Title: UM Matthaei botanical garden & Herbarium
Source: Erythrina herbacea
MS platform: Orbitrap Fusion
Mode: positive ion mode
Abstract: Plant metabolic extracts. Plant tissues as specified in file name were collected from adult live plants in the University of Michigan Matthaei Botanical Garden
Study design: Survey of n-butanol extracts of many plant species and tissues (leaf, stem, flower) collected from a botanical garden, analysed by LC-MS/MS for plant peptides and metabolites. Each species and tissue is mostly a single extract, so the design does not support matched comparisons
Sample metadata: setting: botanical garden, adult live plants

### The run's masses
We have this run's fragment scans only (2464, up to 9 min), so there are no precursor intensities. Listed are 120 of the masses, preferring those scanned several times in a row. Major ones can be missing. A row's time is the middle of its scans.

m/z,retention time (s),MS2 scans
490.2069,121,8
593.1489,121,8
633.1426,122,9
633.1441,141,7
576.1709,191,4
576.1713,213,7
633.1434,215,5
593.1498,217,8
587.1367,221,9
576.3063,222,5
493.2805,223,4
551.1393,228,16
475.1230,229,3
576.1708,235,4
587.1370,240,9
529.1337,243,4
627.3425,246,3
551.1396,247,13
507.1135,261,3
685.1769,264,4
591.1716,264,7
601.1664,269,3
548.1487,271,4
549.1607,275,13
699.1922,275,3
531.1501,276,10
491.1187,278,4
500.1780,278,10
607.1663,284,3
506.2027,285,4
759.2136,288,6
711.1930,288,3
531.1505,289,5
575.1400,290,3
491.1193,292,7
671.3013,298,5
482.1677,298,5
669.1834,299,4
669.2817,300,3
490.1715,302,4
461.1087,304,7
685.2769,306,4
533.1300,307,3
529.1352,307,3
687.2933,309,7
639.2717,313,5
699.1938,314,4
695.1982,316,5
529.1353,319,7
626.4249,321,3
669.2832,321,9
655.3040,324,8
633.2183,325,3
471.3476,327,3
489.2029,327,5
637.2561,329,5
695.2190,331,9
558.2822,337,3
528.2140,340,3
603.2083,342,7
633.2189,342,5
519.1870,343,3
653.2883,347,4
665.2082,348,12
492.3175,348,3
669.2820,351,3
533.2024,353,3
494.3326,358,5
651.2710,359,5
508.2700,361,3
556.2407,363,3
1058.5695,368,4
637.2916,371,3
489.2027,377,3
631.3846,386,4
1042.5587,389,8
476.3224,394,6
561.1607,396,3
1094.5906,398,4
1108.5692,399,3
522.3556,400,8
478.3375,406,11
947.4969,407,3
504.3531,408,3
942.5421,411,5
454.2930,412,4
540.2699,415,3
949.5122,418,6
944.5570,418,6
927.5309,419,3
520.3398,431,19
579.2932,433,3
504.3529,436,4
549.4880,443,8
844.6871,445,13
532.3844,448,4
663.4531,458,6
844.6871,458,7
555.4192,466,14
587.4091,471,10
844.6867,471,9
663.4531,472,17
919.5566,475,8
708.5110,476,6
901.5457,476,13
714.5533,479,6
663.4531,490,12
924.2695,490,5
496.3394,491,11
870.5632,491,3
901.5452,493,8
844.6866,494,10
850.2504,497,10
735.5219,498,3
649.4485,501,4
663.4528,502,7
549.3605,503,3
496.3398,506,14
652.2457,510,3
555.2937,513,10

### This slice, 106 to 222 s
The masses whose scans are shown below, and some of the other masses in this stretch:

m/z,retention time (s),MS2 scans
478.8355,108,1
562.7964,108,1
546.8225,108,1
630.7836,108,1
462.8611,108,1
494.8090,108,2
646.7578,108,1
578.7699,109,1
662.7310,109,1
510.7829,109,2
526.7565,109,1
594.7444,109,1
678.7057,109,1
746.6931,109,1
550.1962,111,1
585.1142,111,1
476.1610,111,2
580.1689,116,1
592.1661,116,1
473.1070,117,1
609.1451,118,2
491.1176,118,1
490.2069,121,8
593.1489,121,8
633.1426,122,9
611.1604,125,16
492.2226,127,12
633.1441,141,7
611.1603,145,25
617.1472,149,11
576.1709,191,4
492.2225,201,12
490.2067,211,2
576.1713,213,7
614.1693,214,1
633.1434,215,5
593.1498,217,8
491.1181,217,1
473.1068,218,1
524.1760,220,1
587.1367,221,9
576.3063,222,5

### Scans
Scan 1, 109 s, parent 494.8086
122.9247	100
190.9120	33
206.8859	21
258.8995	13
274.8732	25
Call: Reads as inorganic or metal-containing ion.

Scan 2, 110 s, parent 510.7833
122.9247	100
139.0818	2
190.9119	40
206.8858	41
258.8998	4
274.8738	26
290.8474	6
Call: Reads as inorganic or metal-containing ion.

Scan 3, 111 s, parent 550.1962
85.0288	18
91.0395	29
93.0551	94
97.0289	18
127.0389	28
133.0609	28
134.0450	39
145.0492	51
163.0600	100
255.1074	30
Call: Low-mass fragments fit 163.0600 C6H11O5+, 127.0389 C6H7O3+, 97.0289 C5H5O2+, 93.0551 C3H9O3+, 91.0395 C3H7O3+, 85.0288 C4H5O2+. Commonly read as 163.0600 (hexose oxonium), though other structures fit.

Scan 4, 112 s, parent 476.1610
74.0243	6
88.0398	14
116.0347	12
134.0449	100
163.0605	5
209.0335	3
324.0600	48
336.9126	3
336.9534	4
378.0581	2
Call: Ion formula C16H30NO15+; adduct and structure open. A better scan would help confirm this.
Peak assignments: 163.0605: C6H11O5+

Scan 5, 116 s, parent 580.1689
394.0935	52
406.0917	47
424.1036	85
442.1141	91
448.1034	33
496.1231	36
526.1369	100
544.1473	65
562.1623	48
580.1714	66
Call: Candidate ion formulas, none certain: C30H27N3NaO8+, score 0.25.

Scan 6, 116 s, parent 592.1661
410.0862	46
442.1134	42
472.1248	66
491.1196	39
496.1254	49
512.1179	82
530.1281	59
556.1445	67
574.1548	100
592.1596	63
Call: No annotation.

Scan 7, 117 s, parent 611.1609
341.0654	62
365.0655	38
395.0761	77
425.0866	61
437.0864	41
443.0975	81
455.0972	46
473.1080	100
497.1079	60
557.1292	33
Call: Ion formula C27H31O16+; adduct and structure open.
Peak assignments: 557.1292: C27H25O13+ (loss of 3 H2O); 497.1079: C25H21O11+; 473.1080: C23H21O11+; 443.0975: C22H19O10+; 341.0654: C18H13O7+

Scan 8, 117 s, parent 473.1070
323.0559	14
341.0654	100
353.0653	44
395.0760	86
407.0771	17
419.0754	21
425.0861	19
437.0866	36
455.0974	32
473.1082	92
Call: Ion formula C23H21O11+; adduct and structure open.
Peak assignments: 473.1082: precursor; 455.0974: C23H19O10+ (loss of H2O); 437.0866: C23H17O9+ (loss of 2 H2O); 425.0861: C22H17O9+ (loss of CH4O2); 419.0754: C23H15O8+ (loss of 3 H2O); 407.0771: C22H15O8+; 395.0760: C21H15O8+ (loss of C2H6O3); 353.0653: C19H13O7+; 341.0654: C18H13O7+; 323.0559: C18H11O6+

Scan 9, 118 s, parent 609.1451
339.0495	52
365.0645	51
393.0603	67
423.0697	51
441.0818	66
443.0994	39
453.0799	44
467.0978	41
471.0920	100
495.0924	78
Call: Likely formula C27H28O16 ([M+H]+, ion C27H29O16+).
Peak assignments: 495.0924: C25H19O11+; 471.0920: C23H19O11+; 467.0978: C24H19O10+; 441.0818: C22H17O10+; 339.0495: C18H11O7+

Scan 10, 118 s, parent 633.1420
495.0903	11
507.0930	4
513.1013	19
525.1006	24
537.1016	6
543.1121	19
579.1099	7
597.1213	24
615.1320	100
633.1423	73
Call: Luteolin 6-C-glucoside 8-C-arabinoside, O=c1cc(-c2ccc(O)c(O)c2)oc2c(C3OC(CO)C(O)C(O)C3O)c(O)c(C3OC(CO)C(O)C(O)C3O)c(O)c12 or a close isomer (C27H30O16, [M+Na]+). Likely class: Flavonoids.
Peak assignments: 633.1423: precursor; 615.1320: C27H28NaO15+ (loss of H2O); 543.1121: C24H24NaO13+ (loss of C3H6O3); 525.1006: C24H22NaO12+; 513.1013: C23H22NaO12+; 507.0930: C26H19O11+; 495.0903: C23H20NaO11+
Ranked candidates for C27H30O16 [M+Na]+: 36% Luteolin 6-C-glucoside 8-C-arabinoside, O=c1cc(-c2ccc(O)c(O)c2)oc2c(C3OC(CO)C(O)C(O)C3O)c(O)c(C3OC(CO)C(O)C(O)C3O)c(O)c12; 64% not listed

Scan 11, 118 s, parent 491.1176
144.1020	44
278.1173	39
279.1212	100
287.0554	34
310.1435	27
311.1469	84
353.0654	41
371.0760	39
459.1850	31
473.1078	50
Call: Ion formula C23H23O12+; adduct and structure open. A better scan would help confirm this.

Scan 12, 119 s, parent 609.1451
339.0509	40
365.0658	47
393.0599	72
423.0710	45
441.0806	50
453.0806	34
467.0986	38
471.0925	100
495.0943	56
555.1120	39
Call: Likely formula C27H28O16 ([M+H]+, ion C27H29O16+).

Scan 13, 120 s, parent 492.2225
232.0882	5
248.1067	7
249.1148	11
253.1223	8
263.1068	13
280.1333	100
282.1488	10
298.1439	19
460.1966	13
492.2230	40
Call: Likely formula C25H33NO9 ([M+H]+, ion C25H34NO9+).
Peak assignments: 492.2230: precursor; 460.1966: C24H30NO8+ (loss of CH4O); 298.1439: C18H20NO3+; 282.1488: C18H20NO2+; 280.1333: C18H18NO2+; 263.1068: C18H15O2+; 253.1223: C17H17O2+; 249.1148: C17H15NO+•; 248.1067: C17H14NO+

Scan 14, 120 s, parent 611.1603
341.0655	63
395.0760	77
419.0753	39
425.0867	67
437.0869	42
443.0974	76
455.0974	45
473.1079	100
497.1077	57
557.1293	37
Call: Ion formula C27H31O16+; adduct and structure open.
Peak assignments: 557.1293: C27H25O13+ (loss of 3 H2O); 497.1077: C25H21O11+; 473.1079: C23H21O11+; 443.0974: C22H19O10+; 341.0655: C18H13O7+

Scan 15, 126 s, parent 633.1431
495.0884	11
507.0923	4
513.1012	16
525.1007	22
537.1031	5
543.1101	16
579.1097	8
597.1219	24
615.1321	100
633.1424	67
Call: [M+Na]+ of C27H30O16; probably Luteolin 6-C-glucoside 8-C-arabinoside, O=c1cc(-c2ccc(O)c(O)c2)oc2c(C3OC(CO)C(O)C(O)C3O)c(O)c(C3OC(CO)C(O)C(O)C3O)c(O)c12 or a near isomer.
Peak assignments: 633.1424: precursor; 615.1321: C27H28NaO15+ (loss of H2O); 543.1101: C24H24NaO13+ (loss of C3H6O3); 537.1031: C27H21O12+; 525.1007: C24H22NaO12+; 513.1012: C23H22NaO12+; 507.0923: C26H19O11+
Ranked candidates for C27H30O16 [M+Na]+: 36% Luteolin 6-C-glucoside 8-C-arabinoside, O=c1cc(-c2ccc(O)c(O)c2)oc2c(C3OC(CO)C(O)C(O)C3O)c(O)c(C3OC(CO)C(O)C(O)C3O)c(O)c12; 64% not listed

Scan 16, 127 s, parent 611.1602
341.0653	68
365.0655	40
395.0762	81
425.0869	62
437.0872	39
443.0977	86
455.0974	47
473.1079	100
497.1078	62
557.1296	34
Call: Ion formula C27H31O16+; adduct and structure open.
Peak assignments: 557.1296: C27H25O13+ (loss of 3 H2O); 497.1078: C25H21O11+; 473.1079: C23H21O11+; 443.0977: C22H19O10+; 341.0653: C18H13O7+

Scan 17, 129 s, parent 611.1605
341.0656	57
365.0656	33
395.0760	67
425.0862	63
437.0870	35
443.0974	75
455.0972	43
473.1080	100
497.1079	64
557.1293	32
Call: Ion formula C27H31O16+; adduct and structure open.
Peak assignments: 557.1293: C27H25O13+ (loss of 3 H2O); 497.1079: C25H21O11+; 473.1080: C23H21O11+; 443.0974: C22H19O10+; 341.0656: C18H13O7+

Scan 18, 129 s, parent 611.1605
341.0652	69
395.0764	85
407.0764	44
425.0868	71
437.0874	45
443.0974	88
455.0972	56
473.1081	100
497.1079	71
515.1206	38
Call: Ion formula C27H31O16+; adduct and structure open.
Peak assignments: 497.1079: C25H21O11+; 473.1081: C23H21O11+; 443.0974: C22H19O10+; 341.0652: C18H13O7+

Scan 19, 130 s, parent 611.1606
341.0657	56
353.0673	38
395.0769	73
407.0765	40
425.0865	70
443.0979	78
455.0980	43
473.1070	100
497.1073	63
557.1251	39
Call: Ion formula C27H31O16+; adduct and structure open.
Peak assignments: 497.1073: C25H21O11+; 473.1070: C23H21O11+; 443.0979: C22H19O10+; 341.0657: C18H13O7+

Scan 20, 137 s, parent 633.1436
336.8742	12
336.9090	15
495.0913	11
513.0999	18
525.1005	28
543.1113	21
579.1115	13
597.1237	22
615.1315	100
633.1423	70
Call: [M+Na]+ of C27H30O16; probably Luteolin 6-C-glucoside 8-C-arabinoside, O=c1cc(-c2ccc(O)c(O)c2)oc2c(C3OC(CO)C(O)C(O)C3O)c(O)c(C3OC(CO)C(O)C(O)C3O)c(O)c12 or a near isomer.
Peak assignments: 633.1423: precursor; 615.1315: C27H28NaO15+ (loss of H2O); 543.1113: C24H24NaO13+ (loss of C3H6O3); 525.1005: C24H22NaO12+; 513.0999: C23H22NaO12+
Ranked candidates for C27H30O16 [M+Na]+: 35% Luteolin 6-C-glucoside 8-C-arabinoside, O=c1cc(-c2ccc(O)c(O)c2)oc2c(C3OC(CO)C(O)C(O)C3O)c(O)c(C3OC(CO)C(O)C(O)C3O)c(O)c12; 65% not listed

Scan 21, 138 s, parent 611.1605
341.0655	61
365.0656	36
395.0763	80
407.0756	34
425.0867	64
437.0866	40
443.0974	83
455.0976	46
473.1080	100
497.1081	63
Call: Ion formula C27H31O16+; adduct and structure open.
Peak assignments: 497.1081: C25H21O11+; 473.1080: C23H21O11+; 443.0974: C22H19O10+; 341.0655: C18H13O7+

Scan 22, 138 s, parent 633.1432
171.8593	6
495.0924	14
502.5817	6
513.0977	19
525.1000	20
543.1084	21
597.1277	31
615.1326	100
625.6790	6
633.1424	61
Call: [M+Na]+ of C27H30O16; a weak lead is Luteolin 3',4'-di-O-beta-D-glucopyranoside, O=c1cc(-c2ccc(OC3OC(CO)C(O)C(O)C3O)c(OC3OC(CO)C(O)C(O)C3O)c2)oc2cc(O)cc(O)c12 or something close to it. This ion alone may not settle the call.
Peak assignments: 633.1424: precursor; 615.1326: C27H28NaO15+ (loss of H2O); 525.1000: C24H22NaO12+; 495.0924: C25H19O11+

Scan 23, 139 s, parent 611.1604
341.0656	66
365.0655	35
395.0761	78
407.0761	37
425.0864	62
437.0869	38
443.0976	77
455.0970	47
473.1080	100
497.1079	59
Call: Ion formula C27H31O16+; adduct and structure open.
Peak assignments: 497.1079: C25H21O11+; 473.1080: C23H21O11+; 443.0976: C22H19O10+; 341.0656: C18H13O7+

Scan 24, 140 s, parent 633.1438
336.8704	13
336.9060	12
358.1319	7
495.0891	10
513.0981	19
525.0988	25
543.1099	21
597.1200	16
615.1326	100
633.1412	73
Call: [M+Na]+ of C27H30O16; probably Luteolin 6-C-glucoside 8-C-arabinoside, O=c1cc(-c2ccc(O)c(O)c2)oc2c(C3OC(CO)C(O)C(O)C3O)c(O)c(C3OC(CO)C(O)C(O)C3O)c(O)c12 or a near isomer.
Peak assignments: 633.1412: precursor; 615.1326: C27H28NaO15+ (loss of H2O); 543.1099: C24H24NaO13+ (loss of C3H6O3); 495.0891: C23H20NaO11+
Ranked candidates for C27H30O16 [M+Na]+: 35% Luteolin 6-C-glucoside 8-C-arabinoside, O=c1cc(-c2ccc(O)c(O)c2)oc2c(C3OC(CO)C(O)C(O)C3O)c(O)c(C3OC(CO)C(O)C(O)C3O)c(O)c12; 65% not listed

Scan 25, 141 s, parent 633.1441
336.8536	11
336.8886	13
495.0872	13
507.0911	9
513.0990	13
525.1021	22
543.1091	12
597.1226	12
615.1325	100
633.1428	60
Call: [M+Na]+ of C27H30O16; probably Luteolin 6-C-glucoside 8-C-arabinoside, O=c1cc(-c2ccc(O)c(O)c2)oc2c(C3OC(CO)C(O)C(O)C3O)c(O)c(C3OC(CO)C(O)C(O)C3O)c(O)c12 or a near isomer.
Peak assignments: 633.1428: precursor; 615.1325: C27H28NaO15+ (loss of H2O)
Ranked candidates for C27H30O16 [M+Na]+: 35% Luteolin 6-C-glucoside 8-C-arabinoside, O=c1cc(-c2ccc(O)c(O)c2)oc2c(C3OC(CO)C(O)C(O)C3O)c(O)c(C3OC(CO)C(O)C(O)C3O)c(O)c12; 65% not listed

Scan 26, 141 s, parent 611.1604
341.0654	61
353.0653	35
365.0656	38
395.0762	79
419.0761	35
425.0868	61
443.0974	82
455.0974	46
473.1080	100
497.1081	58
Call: Ion formula C27H31O16+; adduct and structure open.
Peak assignments: 497.1081: C25H21O11+; 473.1080: C23H21O11+; 443.0974: C22H19O10+; 353.0653: C19H13O7+; 341.0654: C18H13O7+

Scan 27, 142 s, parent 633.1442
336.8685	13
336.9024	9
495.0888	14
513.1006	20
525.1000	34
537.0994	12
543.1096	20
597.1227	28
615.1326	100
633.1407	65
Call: [M+Na]+ of C27H30O16; probably Luteolin 6-C-glucoside 8-C-arabinoside, O=c1cc(-c2ccc(O)c(O)c2)oc2c(C3OC(CO)C(O)C(O)C3O)c(O)c(C3OC(CO)C(O)C(O)C3O)c(O)c12 or a near isomer.
Peak assignments: 633.1407: precursor; 615.1326: C27H28NaO15+ (loss of H2O); 525.1000: C24H22NaO12+; 513.1006: C23H22NaO12+; 495.0888: C23H20NaO11+
Ranked candidates for C27H30O16 [M+Na]+: 35% Luteolin 6-C-glucoside 8-C-arabinoside, O=c1cc(-c2ccc(O)c(O)c2)oc2c(C3OC(CO)C(O)C(O)C3O)c(O)c(C3OC(CO)C(O)C(O)C3O)c(O)c12; 65% not listed

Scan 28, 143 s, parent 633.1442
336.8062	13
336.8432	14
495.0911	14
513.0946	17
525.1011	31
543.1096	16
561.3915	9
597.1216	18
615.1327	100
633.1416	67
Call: [M+Na]+ of C27H30O16; best candidate, uncertain: Luteolin 6-C-glucoside 8-C-arabinoside, O=c1cc(-c2ccc(O)c(O)c2)oc2c(C3OC(CO)C(O)C(O)C3O)c(O)c(C3OC(CO)C(O)C(O)C3O)c(O)c12. A better scan would help confirm this.
Peak assignments: 633.1416: precursor; 615.1327: C27H28NaO15+ (loss of H2O); 525.1011: C24H22NaO12+; 495.0911: C23H20NaO11+
Ranked candidates for C27H30O16 [M+Na]+: 54% Luteolin 6-C-glucoside 8-C-arabinoside, O=c1cc(-c2ccc(O)c(O)c2)oc2c(C3OC(CO)C(O)C(O)C3O)c(O)c(C3OC(CO)C(O)C(O)C3O)c(O)c12; 46% not listed

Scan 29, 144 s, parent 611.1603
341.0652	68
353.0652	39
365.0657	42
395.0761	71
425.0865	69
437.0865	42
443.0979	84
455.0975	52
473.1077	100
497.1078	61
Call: Ion formula C27H31O16+; adduct and structure open.
Peak assignments: 497.1078: C25H21O11+; 473.1077: C23H21O11+; 443.0979: C22H19O10+; 353.0652: C19H13O7+; 341.0652: C18H13O7+

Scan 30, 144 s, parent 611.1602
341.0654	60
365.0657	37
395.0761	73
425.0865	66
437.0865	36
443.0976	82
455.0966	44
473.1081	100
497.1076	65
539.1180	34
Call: Ion formula C27H31O16+; adduct and structure open.
Peak assignments: 539.1180: C27H23O12+; 497.1076: C25H21O11+; 473.1081: C23H21O11+; 443.0976: C22H19O10+; 341.0654: C18H13O7+

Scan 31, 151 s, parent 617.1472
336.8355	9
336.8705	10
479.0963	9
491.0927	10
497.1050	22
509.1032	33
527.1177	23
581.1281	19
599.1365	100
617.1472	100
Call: [M+Na]+ of C27H30O15, probably Vicenin 2, O=c1cc(-c2ccc(O)cc2)oc2c(C3OC(CO)C(O)C(O)C3O)c(O)c(C3OC(CO)C(O)C(O)C3O)c(O)c12. Likely class: Flavonoids.
Peak assignments: 617.1472: precursor; 599.1365: C27H28NaO14+ (loss of H2O); 497.1050: C23H22NaO11+
Ranked candidates for C27H30O15 [M+Na]+: 80% Vicenin 2, O=c1cc(-c2ccc(O)cc2)oc2c(C3OC(CO)C(O)C(O)C3O)c(O)c(C3OC(CO)C(O)C(O)C3O)c(O)c12; 4% O=c1c(-c2ccc(O)cc2)coc2c(C3OC(CO)C(O)C(O)C3O)c(O)c(C3OC(CO)C(O)C(O)C3O)c(O)c12; 16% not listed

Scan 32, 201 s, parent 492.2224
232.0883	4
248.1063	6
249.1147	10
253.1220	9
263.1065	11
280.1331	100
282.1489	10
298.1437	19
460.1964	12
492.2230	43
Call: Likely formula C25H33NO9 ([M+H]+, ion C25H34NO9+).
Peak assignments: 492.2230: precursor; 460.1964: C24H30NO8+ (loss of CH4O); 298.1437: C18H20NO3+; 282.1489: C18H20NO2+; 280.1331: C18H18NO2+; 263.1065: C18H15O2+; 253.1220: C17H17O2+; 248.1063: C17H14NO+

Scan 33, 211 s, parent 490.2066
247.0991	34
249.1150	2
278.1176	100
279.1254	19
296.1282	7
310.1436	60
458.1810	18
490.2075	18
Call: Ion formula C25H32NO9+; adduct and structure open. Likely class: Aporphines.
Peak assignments: 490.2075: precursor; 458.1810: C24H28NO8+ (loss of CH4O); 310.1436: C19H20NO3+; 296.1282: C18H18NO3+; 279.1254: C18H17NO2+•; 278.1176: C18H16NO2+; 247.0991: C17H13NO+•

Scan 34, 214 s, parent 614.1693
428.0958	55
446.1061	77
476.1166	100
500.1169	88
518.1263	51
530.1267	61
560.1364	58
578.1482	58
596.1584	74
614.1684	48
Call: Level 4: C28H25F2N5O9 | [M+H]+.
Peak assignments: 614.1684: precursor; 596.1584: C28H24F2N5O8+ (loss of H2O); 578.1482: C28H22F2N5O7+ (loss of 2 H2O); 560.1364: C25H22F2N4O9+•

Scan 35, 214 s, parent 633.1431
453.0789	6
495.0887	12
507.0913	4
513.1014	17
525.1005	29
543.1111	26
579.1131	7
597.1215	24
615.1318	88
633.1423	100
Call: Luteolin 6-C-glucoside 8-C-arabinoside, O=c1cc(-c2ccc(O)c(O)c2)oc2c(C3OC(CO)C(O)C(O)C3O)c(O)c(C3OC(CO)C(O)C(O)C3O)c(O)c12 or a close isomer (C27H30O16, [M+Na]+).
Peak assignments: 633.1423: precursor; 615.1318: C27H28NaO15+ (loss of H2O); 543.1111: C24H24NaO13+ (loss of C3H6O3); 525.1005: C24H22NaO12+; 513.1014: C23H22NaO12+; 495.0887: C23H20NaO11+; 453.0789: C21H18NaO10+
Ranked candidates for C27H30O16 [M+Na]+: 29% Luteolin 6-C-glucoside 8-C-arabinoside, O=c1cc(-c2ccc(O)c(O)c2)oc2c(C3OC(CO)C(O)C(O)C3O)c(O)c(C3OC(CO)C(O)C(O)C3O)c(O)c12; 71% not listed

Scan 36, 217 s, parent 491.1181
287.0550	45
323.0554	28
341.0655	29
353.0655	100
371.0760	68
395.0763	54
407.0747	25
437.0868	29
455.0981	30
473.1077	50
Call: Likely formula C23H22O12 ([M+H]+, ion C23H23O12+).
Peak assignments: 473.1077: C23H21O11+ (loss of H2O); 455.0981: C23H19O10+ (loss of 2 H2O); 437.0868: C23H17O9+ (loss of 3 H2O); 395.0763: C21H15O8+; 371.0760: C19H15O8+; 353.0655: C19H13O7+; 341.0655: C18H13O7+; 323.0554: C18H11O6+; 287.0550: C15H11O6+

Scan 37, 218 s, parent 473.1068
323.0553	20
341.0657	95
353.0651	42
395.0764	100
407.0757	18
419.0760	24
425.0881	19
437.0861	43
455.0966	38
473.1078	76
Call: Comes out with scan 36, and together they fit one molecule, C23H22O12, as [M+H]+ there and [M+H-H2O]+ here. That would make the ion C23H21O11+.
Peak assignments: 473.1078: precursor; 455.0966: C23H19O10+ (loss of H2O); 437.0861: C23H17O9+ (loss of 2 H2O); 425.0881: C22H17O9+ (loss of CH4O2); 419.0760: C23H15O8+ (loss of 3 H2O); 407.0757: C22H15O8+; 395.0764: C21H15O8+ (loss of C2H6O3); 353.0651: C19H13O7+; 341.0657: C18H13O7+; 323.0553: C18H11O6+

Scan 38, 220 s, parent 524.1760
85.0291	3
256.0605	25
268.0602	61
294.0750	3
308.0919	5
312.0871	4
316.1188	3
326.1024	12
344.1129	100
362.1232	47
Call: Likely formula C24H29NO12 ([M+H]+, ion C24H30NO12+).
Peak assignments: 362.1232: C18H20NO7+; 344.1129: C18H18NO6+; 326.1024: C18H16NO5+; 268.0602: C15H10NO4+; 256.0605: C14H10NO4+

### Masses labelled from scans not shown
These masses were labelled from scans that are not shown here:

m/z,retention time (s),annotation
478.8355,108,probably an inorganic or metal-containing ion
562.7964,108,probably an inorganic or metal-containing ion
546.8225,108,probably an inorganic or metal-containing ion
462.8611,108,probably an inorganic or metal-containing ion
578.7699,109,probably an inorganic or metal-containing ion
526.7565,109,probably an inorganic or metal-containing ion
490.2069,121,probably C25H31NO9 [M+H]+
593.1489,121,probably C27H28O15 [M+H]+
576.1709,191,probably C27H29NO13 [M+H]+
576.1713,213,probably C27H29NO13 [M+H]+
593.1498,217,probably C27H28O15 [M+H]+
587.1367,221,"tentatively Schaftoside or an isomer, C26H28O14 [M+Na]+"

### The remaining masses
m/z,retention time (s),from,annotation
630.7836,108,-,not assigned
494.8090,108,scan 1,probably an inorganic or metal-containing ion
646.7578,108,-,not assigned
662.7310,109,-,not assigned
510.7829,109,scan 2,probably an inorganic or metal-containing ion
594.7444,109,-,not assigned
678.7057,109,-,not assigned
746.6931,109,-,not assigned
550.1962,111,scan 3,not assigned
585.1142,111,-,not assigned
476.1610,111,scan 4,probably C16H30NO15+
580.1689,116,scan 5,not assigned
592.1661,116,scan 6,not assigned
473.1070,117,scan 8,C23H21O11+
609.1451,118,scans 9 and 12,probably C27H28O16 [M+H]+
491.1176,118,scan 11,probably C23H23O12+
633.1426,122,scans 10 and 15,"Luteolin 6-C-glucoside 8-C-arabinoside or an isomer, C27H30O16 [M+Na]+"
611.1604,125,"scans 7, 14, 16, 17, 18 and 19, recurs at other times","C27H31O16+ (perhaps background, or a peak's tail)"
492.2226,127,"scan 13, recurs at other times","probably C25H33NO9 [M+H]+ (perhaps background, or a peak's tail)"
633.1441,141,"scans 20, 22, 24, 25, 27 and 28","likely Luteolin 6-C-glucoside 8-C-arabinoside or an isomer, C27H30O16 [M+Na]+"
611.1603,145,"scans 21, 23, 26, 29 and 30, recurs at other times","C27H31O16+ (perhaps background, or a peak's tail)"
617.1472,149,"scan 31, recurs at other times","likely Vicenin 2, C27H30O15 [M+Na]+ (perhaps background, or a peak's tail)"
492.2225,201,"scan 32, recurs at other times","probably C25H33NO9 [M+H]+ (perhaps background, or a peak's tail)"
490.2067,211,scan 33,C25H32NO9+
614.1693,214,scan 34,probably C28H25F2N5O9 [M+H]+
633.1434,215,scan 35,"Luteolin 6-C-glucoside 8-C-arabinoside or an isomer, C27H30O16 [M+Na]+"
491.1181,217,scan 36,probably C23H22O12 [M+H]+
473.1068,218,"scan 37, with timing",probably [M+H-H2O]+ of the molecule that gives 491.1181 (C23H22O12)
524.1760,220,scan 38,probably C24H29NO12 [M+H]+
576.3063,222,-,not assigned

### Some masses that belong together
- At 217 s, 2 masses probably come from one molecule, C23H22O12: 491.1181 [M+H]+ and 473.1068 [M+H-H2O]+.